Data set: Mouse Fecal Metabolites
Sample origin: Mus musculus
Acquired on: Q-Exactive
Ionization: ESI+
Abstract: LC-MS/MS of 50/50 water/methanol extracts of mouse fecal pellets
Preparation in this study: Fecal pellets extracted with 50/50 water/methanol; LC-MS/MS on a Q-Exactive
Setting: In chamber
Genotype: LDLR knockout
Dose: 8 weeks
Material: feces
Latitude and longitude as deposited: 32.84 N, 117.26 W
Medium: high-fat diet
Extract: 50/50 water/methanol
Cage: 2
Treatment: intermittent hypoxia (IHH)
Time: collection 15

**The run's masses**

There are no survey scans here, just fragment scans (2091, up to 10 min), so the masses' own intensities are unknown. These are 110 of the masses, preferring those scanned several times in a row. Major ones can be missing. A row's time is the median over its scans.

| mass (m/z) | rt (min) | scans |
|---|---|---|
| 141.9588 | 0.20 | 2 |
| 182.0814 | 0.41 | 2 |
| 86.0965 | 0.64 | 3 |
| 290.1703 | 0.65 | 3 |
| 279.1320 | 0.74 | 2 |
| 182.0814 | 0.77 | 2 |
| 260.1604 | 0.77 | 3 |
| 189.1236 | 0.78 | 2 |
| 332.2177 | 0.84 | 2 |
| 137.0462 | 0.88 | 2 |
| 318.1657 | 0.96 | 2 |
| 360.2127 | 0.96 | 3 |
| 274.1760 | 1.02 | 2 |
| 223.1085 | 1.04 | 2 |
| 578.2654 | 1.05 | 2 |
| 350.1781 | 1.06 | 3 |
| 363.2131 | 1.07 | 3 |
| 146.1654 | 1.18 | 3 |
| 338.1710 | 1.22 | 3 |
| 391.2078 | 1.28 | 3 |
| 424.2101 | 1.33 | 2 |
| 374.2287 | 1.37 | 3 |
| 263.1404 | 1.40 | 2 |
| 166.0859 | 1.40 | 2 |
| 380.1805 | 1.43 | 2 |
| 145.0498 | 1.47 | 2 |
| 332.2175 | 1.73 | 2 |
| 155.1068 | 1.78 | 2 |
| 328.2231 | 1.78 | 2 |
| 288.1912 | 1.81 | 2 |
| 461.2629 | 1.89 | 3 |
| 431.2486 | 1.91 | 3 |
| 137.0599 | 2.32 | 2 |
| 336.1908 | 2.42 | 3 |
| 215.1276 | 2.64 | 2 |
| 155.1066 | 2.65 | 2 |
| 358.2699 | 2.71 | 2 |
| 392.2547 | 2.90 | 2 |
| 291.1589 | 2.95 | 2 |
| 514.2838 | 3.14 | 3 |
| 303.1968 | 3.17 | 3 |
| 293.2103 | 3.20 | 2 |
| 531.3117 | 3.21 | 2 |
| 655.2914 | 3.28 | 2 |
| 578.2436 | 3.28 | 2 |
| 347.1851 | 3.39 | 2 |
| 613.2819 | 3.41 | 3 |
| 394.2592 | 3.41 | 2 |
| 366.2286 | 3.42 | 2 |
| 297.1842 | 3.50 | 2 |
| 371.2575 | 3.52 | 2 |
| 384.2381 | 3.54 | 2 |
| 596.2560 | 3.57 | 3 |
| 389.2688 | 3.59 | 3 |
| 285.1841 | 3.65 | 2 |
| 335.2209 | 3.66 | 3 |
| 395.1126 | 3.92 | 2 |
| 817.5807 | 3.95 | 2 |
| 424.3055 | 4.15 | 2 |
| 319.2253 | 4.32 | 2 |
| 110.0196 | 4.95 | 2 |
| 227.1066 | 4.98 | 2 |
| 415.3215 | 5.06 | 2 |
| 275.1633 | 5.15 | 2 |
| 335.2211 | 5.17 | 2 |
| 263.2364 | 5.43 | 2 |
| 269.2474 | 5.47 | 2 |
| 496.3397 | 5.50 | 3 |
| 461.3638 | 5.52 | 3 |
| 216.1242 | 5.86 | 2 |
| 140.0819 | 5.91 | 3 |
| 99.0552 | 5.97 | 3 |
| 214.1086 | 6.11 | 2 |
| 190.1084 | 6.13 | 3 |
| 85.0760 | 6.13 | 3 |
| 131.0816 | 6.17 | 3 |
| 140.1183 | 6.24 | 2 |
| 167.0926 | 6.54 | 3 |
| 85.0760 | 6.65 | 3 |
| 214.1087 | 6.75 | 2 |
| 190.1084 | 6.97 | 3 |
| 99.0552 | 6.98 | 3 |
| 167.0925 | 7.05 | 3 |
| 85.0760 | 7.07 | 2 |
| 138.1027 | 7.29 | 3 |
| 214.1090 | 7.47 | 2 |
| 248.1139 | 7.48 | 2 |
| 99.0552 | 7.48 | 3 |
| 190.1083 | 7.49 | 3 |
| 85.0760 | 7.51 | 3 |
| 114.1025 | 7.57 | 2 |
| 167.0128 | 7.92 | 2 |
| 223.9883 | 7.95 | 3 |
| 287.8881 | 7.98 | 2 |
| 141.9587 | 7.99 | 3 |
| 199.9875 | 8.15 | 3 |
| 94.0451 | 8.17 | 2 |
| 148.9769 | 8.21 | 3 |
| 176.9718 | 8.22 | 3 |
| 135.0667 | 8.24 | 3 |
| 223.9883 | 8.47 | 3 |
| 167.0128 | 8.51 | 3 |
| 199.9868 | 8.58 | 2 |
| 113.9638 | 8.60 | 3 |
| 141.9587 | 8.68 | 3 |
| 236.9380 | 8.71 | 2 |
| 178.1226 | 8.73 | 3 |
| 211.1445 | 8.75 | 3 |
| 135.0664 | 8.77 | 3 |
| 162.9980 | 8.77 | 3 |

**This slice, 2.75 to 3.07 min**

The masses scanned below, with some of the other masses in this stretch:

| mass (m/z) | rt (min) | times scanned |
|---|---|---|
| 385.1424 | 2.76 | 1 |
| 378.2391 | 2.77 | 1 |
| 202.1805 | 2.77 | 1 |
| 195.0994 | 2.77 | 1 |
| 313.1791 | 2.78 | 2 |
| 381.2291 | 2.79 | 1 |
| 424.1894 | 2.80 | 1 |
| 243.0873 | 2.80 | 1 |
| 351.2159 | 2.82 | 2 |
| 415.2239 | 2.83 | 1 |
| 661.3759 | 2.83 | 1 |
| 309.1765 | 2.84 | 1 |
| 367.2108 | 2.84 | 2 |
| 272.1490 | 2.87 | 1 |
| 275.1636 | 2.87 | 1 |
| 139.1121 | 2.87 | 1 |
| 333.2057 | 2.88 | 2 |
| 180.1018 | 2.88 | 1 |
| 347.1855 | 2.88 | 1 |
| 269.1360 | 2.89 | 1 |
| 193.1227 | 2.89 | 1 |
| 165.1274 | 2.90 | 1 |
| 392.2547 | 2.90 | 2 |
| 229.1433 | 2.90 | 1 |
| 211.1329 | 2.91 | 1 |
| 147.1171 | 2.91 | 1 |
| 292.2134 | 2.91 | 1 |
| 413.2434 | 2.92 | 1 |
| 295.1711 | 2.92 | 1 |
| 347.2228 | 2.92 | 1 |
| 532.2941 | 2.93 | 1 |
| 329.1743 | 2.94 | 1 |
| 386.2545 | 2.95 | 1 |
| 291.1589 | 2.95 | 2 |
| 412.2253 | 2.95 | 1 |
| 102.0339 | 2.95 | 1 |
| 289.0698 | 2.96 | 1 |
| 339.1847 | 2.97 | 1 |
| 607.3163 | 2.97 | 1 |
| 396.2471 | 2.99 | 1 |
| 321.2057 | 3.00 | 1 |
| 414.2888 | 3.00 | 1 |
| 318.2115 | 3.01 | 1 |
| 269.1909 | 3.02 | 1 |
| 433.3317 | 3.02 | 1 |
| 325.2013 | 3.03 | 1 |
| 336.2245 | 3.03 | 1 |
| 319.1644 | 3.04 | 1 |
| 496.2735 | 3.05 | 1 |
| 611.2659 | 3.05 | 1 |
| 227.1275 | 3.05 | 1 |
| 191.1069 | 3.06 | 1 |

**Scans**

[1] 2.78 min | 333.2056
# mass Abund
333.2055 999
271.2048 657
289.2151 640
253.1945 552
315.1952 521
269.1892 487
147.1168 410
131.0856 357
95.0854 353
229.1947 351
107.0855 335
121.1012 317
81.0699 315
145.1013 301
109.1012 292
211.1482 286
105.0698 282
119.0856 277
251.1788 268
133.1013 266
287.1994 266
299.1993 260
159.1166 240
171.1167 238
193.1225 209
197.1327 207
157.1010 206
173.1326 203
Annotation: The ion is C20H29O4+.
Peak formulas, by exact mass: 81.0699: C6H9+ | 95.0854: C7H11+ | 105.0698: C8H9+ | 107.0855: C8H11+ | 109.1012: C8H13+ | 119.0856: C9H11+ | 121.1012: C9H13+ | 131.0856: C10H11+ | 133.1013: C10H13+ | 145.1013: C11H13+ | 147.1168: C11H15+ | 157.1010: C12H13+ | 159.1166: C12H15+ | 171.1167: C13H15+ | 173.1326: C13H17+ | 193.1225: C12H17O2+ | 197.1327: C15H17+ | 211.1482: C16H19+ | 229.1947: C17H25+ | 251.1788: C19H23+ | 253.1945: C19H25+ loss of CH4O4 | 269.1892: C19H25O+ loss of CH2O2 + H2O | 271.2048: C19H27O+ loss of CH2O3 | 287.1994: C19H27O2+ loss of CH2O2 | 289.2151: C19H29O2+ loss of CO2 | 315.1952: C20H27O3+ loss of H2O | 333.2055: C20H29O4+ (precursor)

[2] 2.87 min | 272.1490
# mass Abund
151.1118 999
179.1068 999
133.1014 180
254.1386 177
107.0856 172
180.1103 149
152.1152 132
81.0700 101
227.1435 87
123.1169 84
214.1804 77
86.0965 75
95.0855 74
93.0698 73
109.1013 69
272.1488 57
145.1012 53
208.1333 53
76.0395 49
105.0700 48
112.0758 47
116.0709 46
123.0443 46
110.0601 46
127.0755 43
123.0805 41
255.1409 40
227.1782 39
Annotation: Likely formula C13H21NO5 ([M+H]+, ion C13H22NO5+). Likely class: Carboxylic acids and derivatives.
Peak formulas, by exact mass: 76.0395: C2H6NO2+ | 81.0700: C6H9+ | 86.0965: C5H12N+ | 93.0698: C7H9+ | 95.0855: C7H11+ | 105.0700: C8H9+ | 107.0856: C8H11+ | 109.1013: C8H13+ | 110.0601: C6H8NO+ | 112.0758: C6H10NO+ | 116.0709: C5H10NO2+ | 123.0443: C7H7O2+ | 123.0805: C8H11O+ | 123.1169: C9H15+ | 127.0755: C7H11O2+ | 133.1014: C10H13+ | 145.1012: C11H13+ | 151.1118: C10H15O+ | 179.1068: C11H15O2+ loss of C2H7NO3 | 208.1333: C12H18NO2+ loss of CH2O2 + H2O | 254.1386: C13H20NO4+ loss of H2O | 272.1488: C13H22NO5+ (precursor)

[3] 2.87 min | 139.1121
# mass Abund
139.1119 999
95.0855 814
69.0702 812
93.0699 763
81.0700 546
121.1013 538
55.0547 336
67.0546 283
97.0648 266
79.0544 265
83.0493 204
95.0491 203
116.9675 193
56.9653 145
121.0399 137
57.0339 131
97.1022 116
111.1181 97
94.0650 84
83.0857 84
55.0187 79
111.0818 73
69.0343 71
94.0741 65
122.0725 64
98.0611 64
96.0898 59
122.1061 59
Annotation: The ion is C9H15O+.
Peak formulas, by exact mass: 55.0187: C3H3O+ loss of C6H12 | 55.0547: C4H7+ loss of C5H8O | 57.0339: C3H5O+ loss of C6H10 | 67.0546: C5H7+ loss of C4H8O | 69.0343: C4H5O+ loss of C5H10 | 69.0702: C5H9+ loss of C4H6O | 79.0544: C6H7+ loss of C3H8O | 81.0700: C6H9+ loss of C3H6O | 83.0493: C5H7O+ loss of C4H8 | 83.0857: C6H11+ loss of C3H4O | 93.0699: C7H9+ loss of C2H6O | 95.0491: C6H7O+ loss of C3H8 | 95.0855: C7H11+ loss of C2H4O | 97.0648: C6H9O+ loss of C3H6 | 97.1022: C7H13+ loss of C2H2O | 111.1181: C8H15+ loss of CO | 121.1013: C9H13+ loss of H2O | 139.1119: C9H15O+ (precursor)

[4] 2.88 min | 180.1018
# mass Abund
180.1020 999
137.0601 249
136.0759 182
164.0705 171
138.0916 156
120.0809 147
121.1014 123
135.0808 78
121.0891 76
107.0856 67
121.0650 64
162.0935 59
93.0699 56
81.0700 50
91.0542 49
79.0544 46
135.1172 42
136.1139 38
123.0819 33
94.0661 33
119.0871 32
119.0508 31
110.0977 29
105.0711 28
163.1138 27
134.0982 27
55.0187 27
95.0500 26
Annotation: The ion is C10H14NO2+.
Peak formulas, by exact mass: 55.0187: C3H3O+ | 79.0544: C6H7+ | 81.0700: C6H9+ loss of C4H5NO2 | 91.0542: C7H7+ loss of C3H7NO2 | 93.0699: C7H9+ loss of C3H5NO2 | 94.0661: C6H8N+ loss of C4H6O2 | 95.0500: C6H7O+ loss of C4H7NO | 105.0711: C8H9+ loss of C2H5NO2 | 107.0856: C8H11+ loss of C2H3NO2 | 110.0977: C7H12N+ loss of C3H2O2 | 120.0809: C8H10N+ loss of C2H4O2 | 121.0650: C8H9O+ loss of C2H5NO | 121.1014: C9H13+ loss of CHNO2 | 135.0808: C9H11O+ loss of CH3NO | 136.0759: C8H10NO+ loss of C2H4O | 137.0601: C8H9O2+ loss of C2H5N | 138.0916: C8H12NO+ loss of C2H2O | 164.0705: C9H10NO2+ loss of CH4 | 180.1020: C10H14NO2+ (precursor)

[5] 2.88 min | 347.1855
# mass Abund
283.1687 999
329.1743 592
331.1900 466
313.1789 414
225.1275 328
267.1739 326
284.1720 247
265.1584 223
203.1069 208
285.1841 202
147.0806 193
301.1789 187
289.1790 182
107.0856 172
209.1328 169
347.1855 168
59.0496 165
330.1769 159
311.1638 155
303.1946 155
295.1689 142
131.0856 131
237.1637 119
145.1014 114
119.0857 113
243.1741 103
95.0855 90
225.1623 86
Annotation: The ion is C20H27O5+.
Peak formulas, by exact mass: 59.0496: C3H7O+ | 95.0855: C7H11+ | 107.0856: C8H11+ | 119.0857: C9H11+ | 131.0856: C10H11+ | 145.1014: C11H13+ | 147.0806: C10H11O+ | 203.1069: C13H15O2+ | 209.1328: C16H17+ | 225.1275: C16H17O+ | 225.1623: C17H21+ | 237.1637: C18H21+ | 243.1741: C17H23O+ | 265.1584: C19H21O+ | 267.1739: C19H23O+ loss of CH4O4 | 283.1687: C19H23O2+ loss of CH2O2 + H2O | 285.1841: C19H25O2+ loss of CH2O3 | 289.1790: C18H25O3+ loss of C2H2O2 | 301.1789: C19H25O3+ loss of CH2O2 | 303.1946: C19H27O3+ loss of CO2 | 311.1638: C20H23O3+ loss of 2 H2O | 329.1743: C20H25O4+ loss of H2O | 347.1855: C20H27O5+ (precursor)

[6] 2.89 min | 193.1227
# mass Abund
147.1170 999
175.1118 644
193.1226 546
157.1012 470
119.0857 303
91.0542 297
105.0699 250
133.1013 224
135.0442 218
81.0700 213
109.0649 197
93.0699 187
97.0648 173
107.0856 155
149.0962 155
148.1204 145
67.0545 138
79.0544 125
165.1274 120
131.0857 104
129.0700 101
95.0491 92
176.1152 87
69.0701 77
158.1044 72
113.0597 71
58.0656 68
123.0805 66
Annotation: The ion is C12H17O2+. May be an in-source fragment.
Peak formulas, by exact mass: 67.0545: C5H7+ | 69.0701: C5H9+ | 79.0544: C6H7+ | 81.0700: C6H9+ | 91.0542: C7H7+ | 93.0699: C7H9+ | 95.0491: C6H7O+ loss of C6H10O | 97.0648: C6H9O+ loss of C6H8O | 105.0699: C8H9+ loss of C4H8O2 | 107.0856: C8H11+ loss of C4H6O2 | 109.0649: C7H9O+ loss of C5H8O | 113.0597: C6H9O2+ loss of C6H8 | 119.0857: C9H11+ loss of C3H6O2 | 123.0805: C8H11O+ loss of C4H6O | 129.0700: C10H9+ | 131.0857: C10H11+ loss of C2H6O2 | 133.1013: C10H13+ loss of C2H4O2 | 135.0442: C8H7O2+ loss of C4H10 | 147.1170: C11H15+ loss of CH2O2 | 149.0962: C10H13O+ loss of C2H4O | 157.1012: C12H13+ loss of 2 H2O | 165.1274: C11H17O+ loss of CO | 175.1118: C12H15O+ loss of H2O | 193.1226: C12H17O2+ (precursor)

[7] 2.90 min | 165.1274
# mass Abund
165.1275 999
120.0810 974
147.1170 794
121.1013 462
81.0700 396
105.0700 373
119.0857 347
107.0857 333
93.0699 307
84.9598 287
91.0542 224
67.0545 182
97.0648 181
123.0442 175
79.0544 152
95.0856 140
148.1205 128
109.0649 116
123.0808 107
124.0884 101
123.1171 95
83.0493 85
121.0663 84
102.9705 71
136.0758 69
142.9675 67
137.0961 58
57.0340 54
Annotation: Precursor loses H2O to 147.1170, C2H6O to 119.0857, C4H8 to 109.0649, C5H8 to 97.0648. By mass alone: 147.1170 C11H15+, 123.1171 C9H15+, 121.1013 C9H13+, 120.0810 C8H10N+, 119.0857 C9H11+, 107.0857 C8H11+, 105.0700 C8H9+, 95.0856 C7H11+, 93.0699 C7H9+, 91.0542 C7H7+, 81.0700 C6H9+, 79.0544 C6H7+, 67.0545 C5H7+, 57.0340 C3H5O+. No formula scored well. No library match.

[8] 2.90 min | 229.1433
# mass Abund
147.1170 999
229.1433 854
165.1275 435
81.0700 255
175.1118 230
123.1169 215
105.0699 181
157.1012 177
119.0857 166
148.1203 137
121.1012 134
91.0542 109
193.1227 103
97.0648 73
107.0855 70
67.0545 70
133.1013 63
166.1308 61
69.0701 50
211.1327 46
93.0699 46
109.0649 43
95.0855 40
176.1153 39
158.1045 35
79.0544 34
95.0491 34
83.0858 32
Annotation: The ion is C12H21O4+.
Peak formulas, by exact mass: 67.0545: C5H7+ | 69.0701: C5H9+ | 81.0700: C6H9+ | 91.0542: C7H7+ | 93.0699: C7H9+ | 97.0648: C6H9O+ | 105.0699: C8H9+ | 107.0855: C8H11+ | 109.0649: C7H9O+ | 119.0857: C9H11+ | 121.1012: C9H13+ | 123.1169: C9H15+ | 133.1013: C10H13+ | 147.1170: C11H15+ | 157.1012: C12H13+ | 165.1275: C11H17O+ loss of CH2O2 + H2O | 175.1118: C12H15O+ loss of 3 H2O | 193.1227: C12H17O2+ loss of 2 H2O | 211.1327: C12H19O3+ loss of H2O | 229.1433: C12H21O4+ (precursor)

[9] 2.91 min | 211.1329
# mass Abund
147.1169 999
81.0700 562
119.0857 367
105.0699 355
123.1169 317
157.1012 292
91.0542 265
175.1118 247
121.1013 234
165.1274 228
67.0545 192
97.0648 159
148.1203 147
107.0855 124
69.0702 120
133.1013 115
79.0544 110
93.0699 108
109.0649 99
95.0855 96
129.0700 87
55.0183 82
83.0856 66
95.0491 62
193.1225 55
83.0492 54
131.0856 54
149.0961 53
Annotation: The ion is C12H19O3+. May be an in-source fragment.
Peak formulas, by exact mass: 55.0183: C3H3O+ | 67.0545: C5H7+ | 69.0702: C5H9+ | 79.0544: C6H7+ | 81.0700: C6H9+ | 83.0492: C5H7O+ | 83.0856: C6H11+ | 91.0542: C7H7+ | 93.0699: C7H9+ | 95.0491: C6H7O+ | 95.0855: C7H11+ | 97.0648: C6H9O+ | 105.0699: C8H9+ | 107.0855: C8H11+ | 109.0649: C7H9O+ | 119.0857: C9H11+ loss of C3H8O3 | 121.1013: C9H13+ loss of C3H6O3 | 123.1169: C9H15+ loss of C3H4O3 | 129.0700: C10H9+ | 131.0856: C10H11+ | 133.1013: C10H13+ loss of C2H6O3 | 147.1169: C11H15+ loss of CH2O2 + H2O | 149.0961: C10H13O+ loss of C2H6O2 | 157.1012: C12H13+ loss of 3 H2O | 165.1274: C11H17O+ loss of CH2O2 | 175.1118: C12H15O+ loss of 2 H2O | 193.1225: C12H17O2+ loss of H2O

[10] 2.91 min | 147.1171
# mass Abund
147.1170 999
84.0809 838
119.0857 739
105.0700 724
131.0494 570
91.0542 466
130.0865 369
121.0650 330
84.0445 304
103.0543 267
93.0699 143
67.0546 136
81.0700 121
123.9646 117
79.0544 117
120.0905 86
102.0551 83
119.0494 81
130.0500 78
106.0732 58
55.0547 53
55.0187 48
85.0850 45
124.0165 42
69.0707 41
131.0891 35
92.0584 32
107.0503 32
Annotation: Precursor loses C2H4 to 119.0857, C3H6 to 105.0700, C4H8 to 91.0542, C5H8 to 79.0544. By mass alone: 119.0857 C9H11+, 105.0700 C8H9+, 103.0543 C8H7+, 93.0699 C7H9+, 91.0542 C7H7+, 81.0700 C6H9+, 79.0544 C6H7+, 67.0546 C5H7+, 55.0547 C4H7+. No formula scored well. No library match.

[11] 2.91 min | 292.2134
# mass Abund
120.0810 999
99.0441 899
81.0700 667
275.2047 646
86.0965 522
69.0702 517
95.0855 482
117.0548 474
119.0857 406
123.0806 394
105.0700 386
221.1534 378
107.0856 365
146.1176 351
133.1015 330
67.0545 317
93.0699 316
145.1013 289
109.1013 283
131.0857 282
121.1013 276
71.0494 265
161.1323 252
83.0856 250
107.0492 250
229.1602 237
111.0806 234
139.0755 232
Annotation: By mass alone: 117.0548 C5H9O3+, 86.0965 C5H12N+, 83.0856 C6H11+, 81.0700 C6H9+, 69.0702 C5H9+, 67.0545 C5H7+. Tentative formulas, best first: C14H30NO5+, score 0.18. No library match.

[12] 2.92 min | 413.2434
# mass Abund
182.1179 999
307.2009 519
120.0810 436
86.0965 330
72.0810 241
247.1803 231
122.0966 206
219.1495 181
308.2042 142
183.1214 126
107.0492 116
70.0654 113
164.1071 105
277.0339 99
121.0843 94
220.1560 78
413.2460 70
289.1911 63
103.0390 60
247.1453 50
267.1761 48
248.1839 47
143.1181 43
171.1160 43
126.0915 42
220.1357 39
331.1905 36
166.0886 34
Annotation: Tentative composition C24H33N2O4+. This scan alone may not settle the call.
Peak formulas, by exact mass: 70.0654: C4H8N+ | 72.0810: C4H10N+ | 86.0965: C5H12N+ | 103.0390: C4H7O3+ | 107.0492: C7H7O+ | 120.0810: C8H10N+ | 122.0966: C8H12N+ | 126.0915: C7H12NO+ | 143.1181: C7H15N2O+ | 164.1071: C10H14NO+ | 171.1160: C13H15+ | 182.1179: C10H16NO2+ | 219.1495: C13H19N2O+ | 220.1560: C10H22NO4+ | 247.1453: C14H19N2O2+ | 247.1803: C15H23N2O+ | 267.1761: C19H23O+ | 289.1911: C17H25N2O2+ | 307.2009: C17H27N2O3+ | 413.2460: C24H33N2O4+ (precursor)

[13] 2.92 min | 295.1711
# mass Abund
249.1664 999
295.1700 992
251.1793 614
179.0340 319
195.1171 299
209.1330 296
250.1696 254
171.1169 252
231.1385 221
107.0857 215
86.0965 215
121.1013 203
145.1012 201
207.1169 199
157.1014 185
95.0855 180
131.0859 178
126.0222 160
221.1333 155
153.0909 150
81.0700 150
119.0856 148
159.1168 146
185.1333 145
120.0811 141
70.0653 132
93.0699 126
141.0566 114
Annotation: Precursor loses CH2O2 to 249.1664. By mass alone: 171.1169 C13H15+, 159.1168 C12H15+, 157.1014 C12H13+, 145.1012 C11H13+, 131.0859 C10H11+, 121.1013 C9H13+, 120.0811 C8H10N+, 119.0856 C9H11+, 107.0857 C8H11+, 95.0855 C7H11+, 93.0699 C7H9+, 86.0965 C5H12N+, 81.0700 C6H9+, 70.0653 C4H8N+. No formula scored well. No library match.

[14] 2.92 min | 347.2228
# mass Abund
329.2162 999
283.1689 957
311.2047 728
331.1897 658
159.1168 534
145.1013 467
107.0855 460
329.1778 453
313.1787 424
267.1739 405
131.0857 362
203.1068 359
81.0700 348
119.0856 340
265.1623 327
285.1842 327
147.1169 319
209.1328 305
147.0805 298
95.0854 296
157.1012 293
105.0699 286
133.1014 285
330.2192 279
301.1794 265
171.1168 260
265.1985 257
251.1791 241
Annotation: Likely formula C21H30O4 ([M+H]+, ion C21H31O4+).
Peak formulas, by exact mass: 81.0700: C6H9+ | 95.0854: C7H11+ | 105.0699: C8H9+ | 107.0855: C8H11+ | 119.0856: C9H11+ | 131.0857: C10H11+ | 133.1014: C10H13+ | 145.1013: C11H13+ | 147.0805: C10H11O+ | 147.1169: C11H15+ | 157.1012: C12H13+ | 159.1168: C12H15+ | 171.1168: C13H15+ | 203.1068: C13H15O2+ | 251.1791: C19H23+ | 267.1739: C19H23O+ | 283.1689: C19H23O2+ | 285.1842: C19H25O2+ loss of C2H6O2 | 301.1794: C19H25O3+ loss of C2H6O | 313.1787: C20H25O3+ | 331.1897: C20H27O4+ loss of CH4

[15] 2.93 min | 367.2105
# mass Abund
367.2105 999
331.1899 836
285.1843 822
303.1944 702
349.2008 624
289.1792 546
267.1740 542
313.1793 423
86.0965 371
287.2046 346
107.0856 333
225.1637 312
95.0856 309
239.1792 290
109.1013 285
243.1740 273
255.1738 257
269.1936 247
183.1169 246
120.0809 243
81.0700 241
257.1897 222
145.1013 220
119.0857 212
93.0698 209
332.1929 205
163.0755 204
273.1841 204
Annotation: Precursor loses H2O to 349.2008, 2 H2O to 331.1899, 3 H2O to 313.1793, CH2O2 + H2O to 303.1944. By mass alone: 145.1013 C11H13+, 120.0809 C8H10N+, 119.0857 C9H11+, 109.1013 C8H13+, 107.0856 C8H11+, 95.0856 C7H11+, 93.0698 C7H9+, 86.0965 C5H12N+, 81.0700 C6H9+. No formula scored well. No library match.

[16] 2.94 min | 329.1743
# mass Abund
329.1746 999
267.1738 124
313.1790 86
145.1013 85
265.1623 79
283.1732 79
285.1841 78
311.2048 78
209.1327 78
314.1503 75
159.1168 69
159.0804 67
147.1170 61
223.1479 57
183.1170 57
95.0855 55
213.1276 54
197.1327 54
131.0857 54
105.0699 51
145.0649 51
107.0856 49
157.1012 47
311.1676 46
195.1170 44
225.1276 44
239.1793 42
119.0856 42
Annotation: Tentative composition C20H25O4+. This scan alone may not settle the call.
Peak formulas, by exact mass: 95.0855: C7H11+ | 105.0699: C8H9+ | 107.0856: C8H11+ | 119.0856: C9H11+ | 131.0857: C10H11+ | 145.0649: C10H9O+ | 145.1013: C11H13+ | 147.1170: C11H15+ | 157.1012: C12H13+ | 159.0804: C11H11O+ | 159.1168: C12H15+ | 183.1170: C14H15+ | 195.1170: C15H15+ | 197.1327: C15H17+ | 209.1327: C16H17+ | 213.1276: C15H17O+ | 223.1479: C17H19+ | 225.1276: C16H17O+ | 239.1793: C18H23+ loss of C2H2O4 | 267.1738: C19H23O+ loss of CH2O3 | 285.1841: C19H25O2+ loss of CO2 | 329.1746: C20H25O4+ (precursor)

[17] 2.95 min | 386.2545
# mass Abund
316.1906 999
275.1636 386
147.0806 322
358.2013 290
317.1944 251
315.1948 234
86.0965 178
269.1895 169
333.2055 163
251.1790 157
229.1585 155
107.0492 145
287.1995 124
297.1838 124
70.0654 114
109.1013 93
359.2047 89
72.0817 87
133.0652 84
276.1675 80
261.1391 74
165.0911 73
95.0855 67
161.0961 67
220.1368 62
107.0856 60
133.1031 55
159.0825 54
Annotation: Tentative composition C20H36NO6+.
Peak formulas, by exact mass: 95.0855: C7H11+ | 107.0492: C7H7O+ | 107.0856: C8H11+ | 109.1013: C8H13+ | 133.0652: C9H9O+ | 147.0806: C10H11O+ | 161.0961: C11H13O+ | 165.0911: C10H13O2+ | 251.1790: C19H23+ | 269.1895: C19H25O+ | 275.1636: C17H23O3+ | 287.1995: C19H27O2+ | 297.1838: C20H25O2+ | 315.1948: C20H27O3+ | 316.1906: C19H26NO3+ | 333.2055: C20H29O4+ loss of 2 H2O + NH3

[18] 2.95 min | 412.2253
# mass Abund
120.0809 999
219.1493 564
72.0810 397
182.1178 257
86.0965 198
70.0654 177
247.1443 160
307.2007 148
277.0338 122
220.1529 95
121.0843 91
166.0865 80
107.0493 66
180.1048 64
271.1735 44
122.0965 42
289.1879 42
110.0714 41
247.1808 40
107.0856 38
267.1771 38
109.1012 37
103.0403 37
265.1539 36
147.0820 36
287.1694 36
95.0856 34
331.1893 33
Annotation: Likely formula C23H29N3O4 ([M+H]+, ion C23H30N3O4+).
Candidates for C23H29N3O4 [M+H]+, with the chance of each: Val-Phe-Phe, CC(C)C(N)C(=O)NC(Cc1ccccc1)C(=O)NC(Cc1ccccc1)C(=O)O (0.08) | Phe-Val-Phe, CC(C)C(NC(=O)C(N)Cc1ccccc1)C(=O)NC(Cc1ccccc1)C(=O)O (0.04) | none of these (0.88)
Peak formulas, by exact mass: 70.0654: C4H8N+ | 72.0810: C4H10N+ | 86.0965: C5H12N+ | 107.0493: C7H7O+ | 110.0714: C5H8N3+ | 120.0809: C8H10N+ | 122.0965: C8H12N+ | 166.0865: C9H12NO2+ | 182.1178: C10H16NO2+ | 219.1493: C13H19N2O+ | 247.1443: C14H19N2O2+ | 247.1808: C15H23N2O+ | 307.2007: C17H27N2O3+

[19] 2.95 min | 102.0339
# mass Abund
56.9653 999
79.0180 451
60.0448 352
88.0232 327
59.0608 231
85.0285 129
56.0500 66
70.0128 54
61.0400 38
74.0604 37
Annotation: No formula scored well. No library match.

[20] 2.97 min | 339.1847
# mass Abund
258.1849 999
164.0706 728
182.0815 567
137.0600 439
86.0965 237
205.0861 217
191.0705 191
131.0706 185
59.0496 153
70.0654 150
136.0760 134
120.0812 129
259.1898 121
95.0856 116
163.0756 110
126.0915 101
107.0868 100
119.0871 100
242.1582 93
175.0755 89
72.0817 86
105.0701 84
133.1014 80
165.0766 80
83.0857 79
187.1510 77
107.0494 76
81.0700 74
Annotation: By mass alone: 133.1014 C10H13+, 120.0812 C8H10N+, 107.0868 C8H11+, 105.0701 C8H9+, 95.0856 C7H11+, 86.0965 C5H12N+, 83.0857 C6H11+, 81.0700 C6H9+, 72.0817 C4H10N+, 70.0654 C4H8N+, 59.0496 C3H7O+. No formula scored well. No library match.

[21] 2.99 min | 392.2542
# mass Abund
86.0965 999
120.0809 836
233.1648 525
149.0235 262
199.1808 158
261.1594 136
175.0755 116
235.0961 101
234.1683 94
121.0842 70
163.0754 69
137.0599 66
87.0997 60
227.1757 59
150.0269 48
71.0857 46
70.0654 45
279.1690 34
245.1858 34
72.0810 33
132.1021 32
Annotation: Likely formula C21H33N3O4 ([M+H]+, ion C21H34N3O4+).
Candidates for C21H33N3O4 [M+H]+, with the chance of each: Ile-Phe-Ile, CCC(C)C(N)C(=O)NC(Cc1ccccc1)C(=O)NC(C(=O)O)C(C)CC (0.09) | Leu-Phe-Ile, CCC(C)C(NC(=O)C(Cc1ccccc1)NC(=O)C(N)CC(C)C)C(=O)O (0.07) | Leu-Phe-Leu, CC(C)CC(N)C(=O)NC(Cc1ccccc1)C(=O)NC(CC(C)C)C(=O)O (0.05) | Ile-Phe-Leu, CCC(C)C(N)C(=O)NC(Cc1ccccc1)C(=O)NC(CC(C)C)C(=O)O (0.03) | none of these (0.76)
Peak formulas, by exact mass: 70.0654: C4H8N+ | 71.0857: C5H11+ | 86.0965: C5H12N+ | 120.0809: C8H10N+ | 137.0599: C8H9O2+ | 149.0235: C8H5O3+ | 163.0754: C10H11O2+ | 175.0755: C11H11O2+ | 199.1808: C11H23N2O+ | 227.1757: C12H23N2O2+ | 233.1648: C14H21N2O+ | 235.0961: C13H15O4+ | 261.1594: C15H21N2O2+

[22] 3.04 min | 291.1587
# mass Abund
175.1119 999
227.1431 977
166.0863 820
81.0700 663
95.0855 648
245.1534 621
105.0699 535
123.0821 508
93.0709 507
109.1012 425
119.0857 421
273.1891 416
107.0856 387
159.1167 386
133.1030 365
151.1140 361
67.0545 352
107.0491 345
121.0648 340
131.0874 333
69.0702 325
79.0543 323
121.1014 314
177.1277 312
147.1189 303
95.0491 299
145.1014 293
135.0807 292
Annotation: Precursor loses CH2O2 to 245.1534, CH2O2 + H2O to 227.1431, C5H8O4 to 159.1167, C6H10O4 to 145.1014. By mass alone: 159.1167 C12H15+, 145.1014 C11H13+, 121.1014 C9H13+, 119.0857 C9H11+, 109.1012 C8H13+, 107.0856 C8H11+, 105.0699 C8H9+, 95.0855 C7H11+, 93.0709 C7H9+, 81.0700 C6H9+, 79.0543 C6H7+, 69.0702 C5H9+, 67.0545 C5H7+. No formula scored well. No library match.

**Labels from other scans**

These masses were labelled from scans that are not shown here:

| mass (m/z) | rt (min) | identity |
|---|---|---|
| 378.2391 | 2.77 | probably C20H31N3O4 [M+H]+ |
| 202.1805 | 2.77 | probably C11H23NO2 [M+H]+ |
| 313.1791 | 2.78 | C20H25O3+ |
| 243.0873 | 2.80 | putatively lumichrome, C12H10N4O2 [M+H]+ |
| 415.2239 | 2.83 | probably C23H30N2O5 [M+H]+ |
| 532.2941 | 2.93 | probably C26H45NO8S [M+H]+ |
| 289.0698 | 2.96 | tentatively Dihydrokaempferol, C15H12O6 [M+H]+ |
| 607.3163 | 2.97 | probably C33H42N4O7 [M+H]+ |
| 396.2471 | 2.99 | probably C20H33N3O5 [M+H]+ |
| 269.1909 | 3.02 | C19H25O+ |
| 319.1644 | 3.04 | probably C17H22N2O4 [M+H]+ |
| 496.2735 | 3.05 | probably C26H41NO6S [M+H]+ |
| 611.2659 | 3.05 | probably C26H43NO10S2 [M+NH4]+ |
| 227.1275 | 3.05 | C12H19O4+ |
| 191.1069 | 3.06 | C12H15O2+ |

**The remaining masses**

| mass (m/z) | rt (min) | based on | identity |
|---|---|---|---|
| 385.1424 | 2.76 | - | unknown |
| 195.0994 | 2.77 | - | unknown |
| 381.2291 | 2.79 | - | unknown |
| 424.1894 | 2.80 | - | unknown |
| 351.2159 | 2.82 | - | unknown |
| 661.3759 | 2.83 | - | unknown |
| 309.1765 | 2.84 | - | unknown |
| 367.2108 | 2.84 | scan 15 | unknown |
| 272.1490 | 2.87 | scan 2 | probably C13H21NO5 [M+H]+ |
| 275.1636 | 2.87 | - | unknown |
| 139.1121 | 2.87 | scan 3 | C9H15O+ |
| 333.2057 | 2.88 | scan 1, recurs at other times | C20H29O4+ (perhaps background, or a peak's tail) |
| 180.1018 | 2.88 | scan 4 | C10H14NO2+ |
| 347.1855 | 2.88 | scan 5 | C20H27O5+ |
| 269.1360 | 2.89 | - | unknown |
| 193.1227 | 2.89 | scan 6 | C12H17O2+ |
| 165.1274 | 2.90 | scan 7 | unknown |
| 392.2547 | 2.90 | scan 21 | probably C21H33N3O4 [M+H]+ |
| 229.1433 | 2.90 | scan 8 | C12H21O4+ |
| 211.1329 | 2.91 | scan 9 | C12H19O3+ |
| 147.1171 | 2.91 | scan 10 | unknown |
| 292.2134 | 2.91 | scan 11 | unknown |
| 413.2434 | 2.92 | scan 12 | tentatively C24H33N2O4+ |
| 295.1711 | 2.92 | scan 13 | unknown |
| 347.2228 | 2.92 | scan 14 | probably C21H30O4 [M+H]+ |
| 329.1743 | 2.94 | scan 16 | tentatively C20H25O4+ |
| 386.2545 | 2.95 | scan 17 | tentatively C20H36NO6+ |
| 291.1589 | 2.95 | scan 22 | unknown |
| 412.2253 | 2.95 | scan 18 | probably C23H29N3O4 [M+H]+ |
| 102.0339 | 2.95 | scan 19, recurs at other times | unknown (perhaps background, or a peak's tail) |
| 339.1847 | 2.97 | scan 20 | unknown |
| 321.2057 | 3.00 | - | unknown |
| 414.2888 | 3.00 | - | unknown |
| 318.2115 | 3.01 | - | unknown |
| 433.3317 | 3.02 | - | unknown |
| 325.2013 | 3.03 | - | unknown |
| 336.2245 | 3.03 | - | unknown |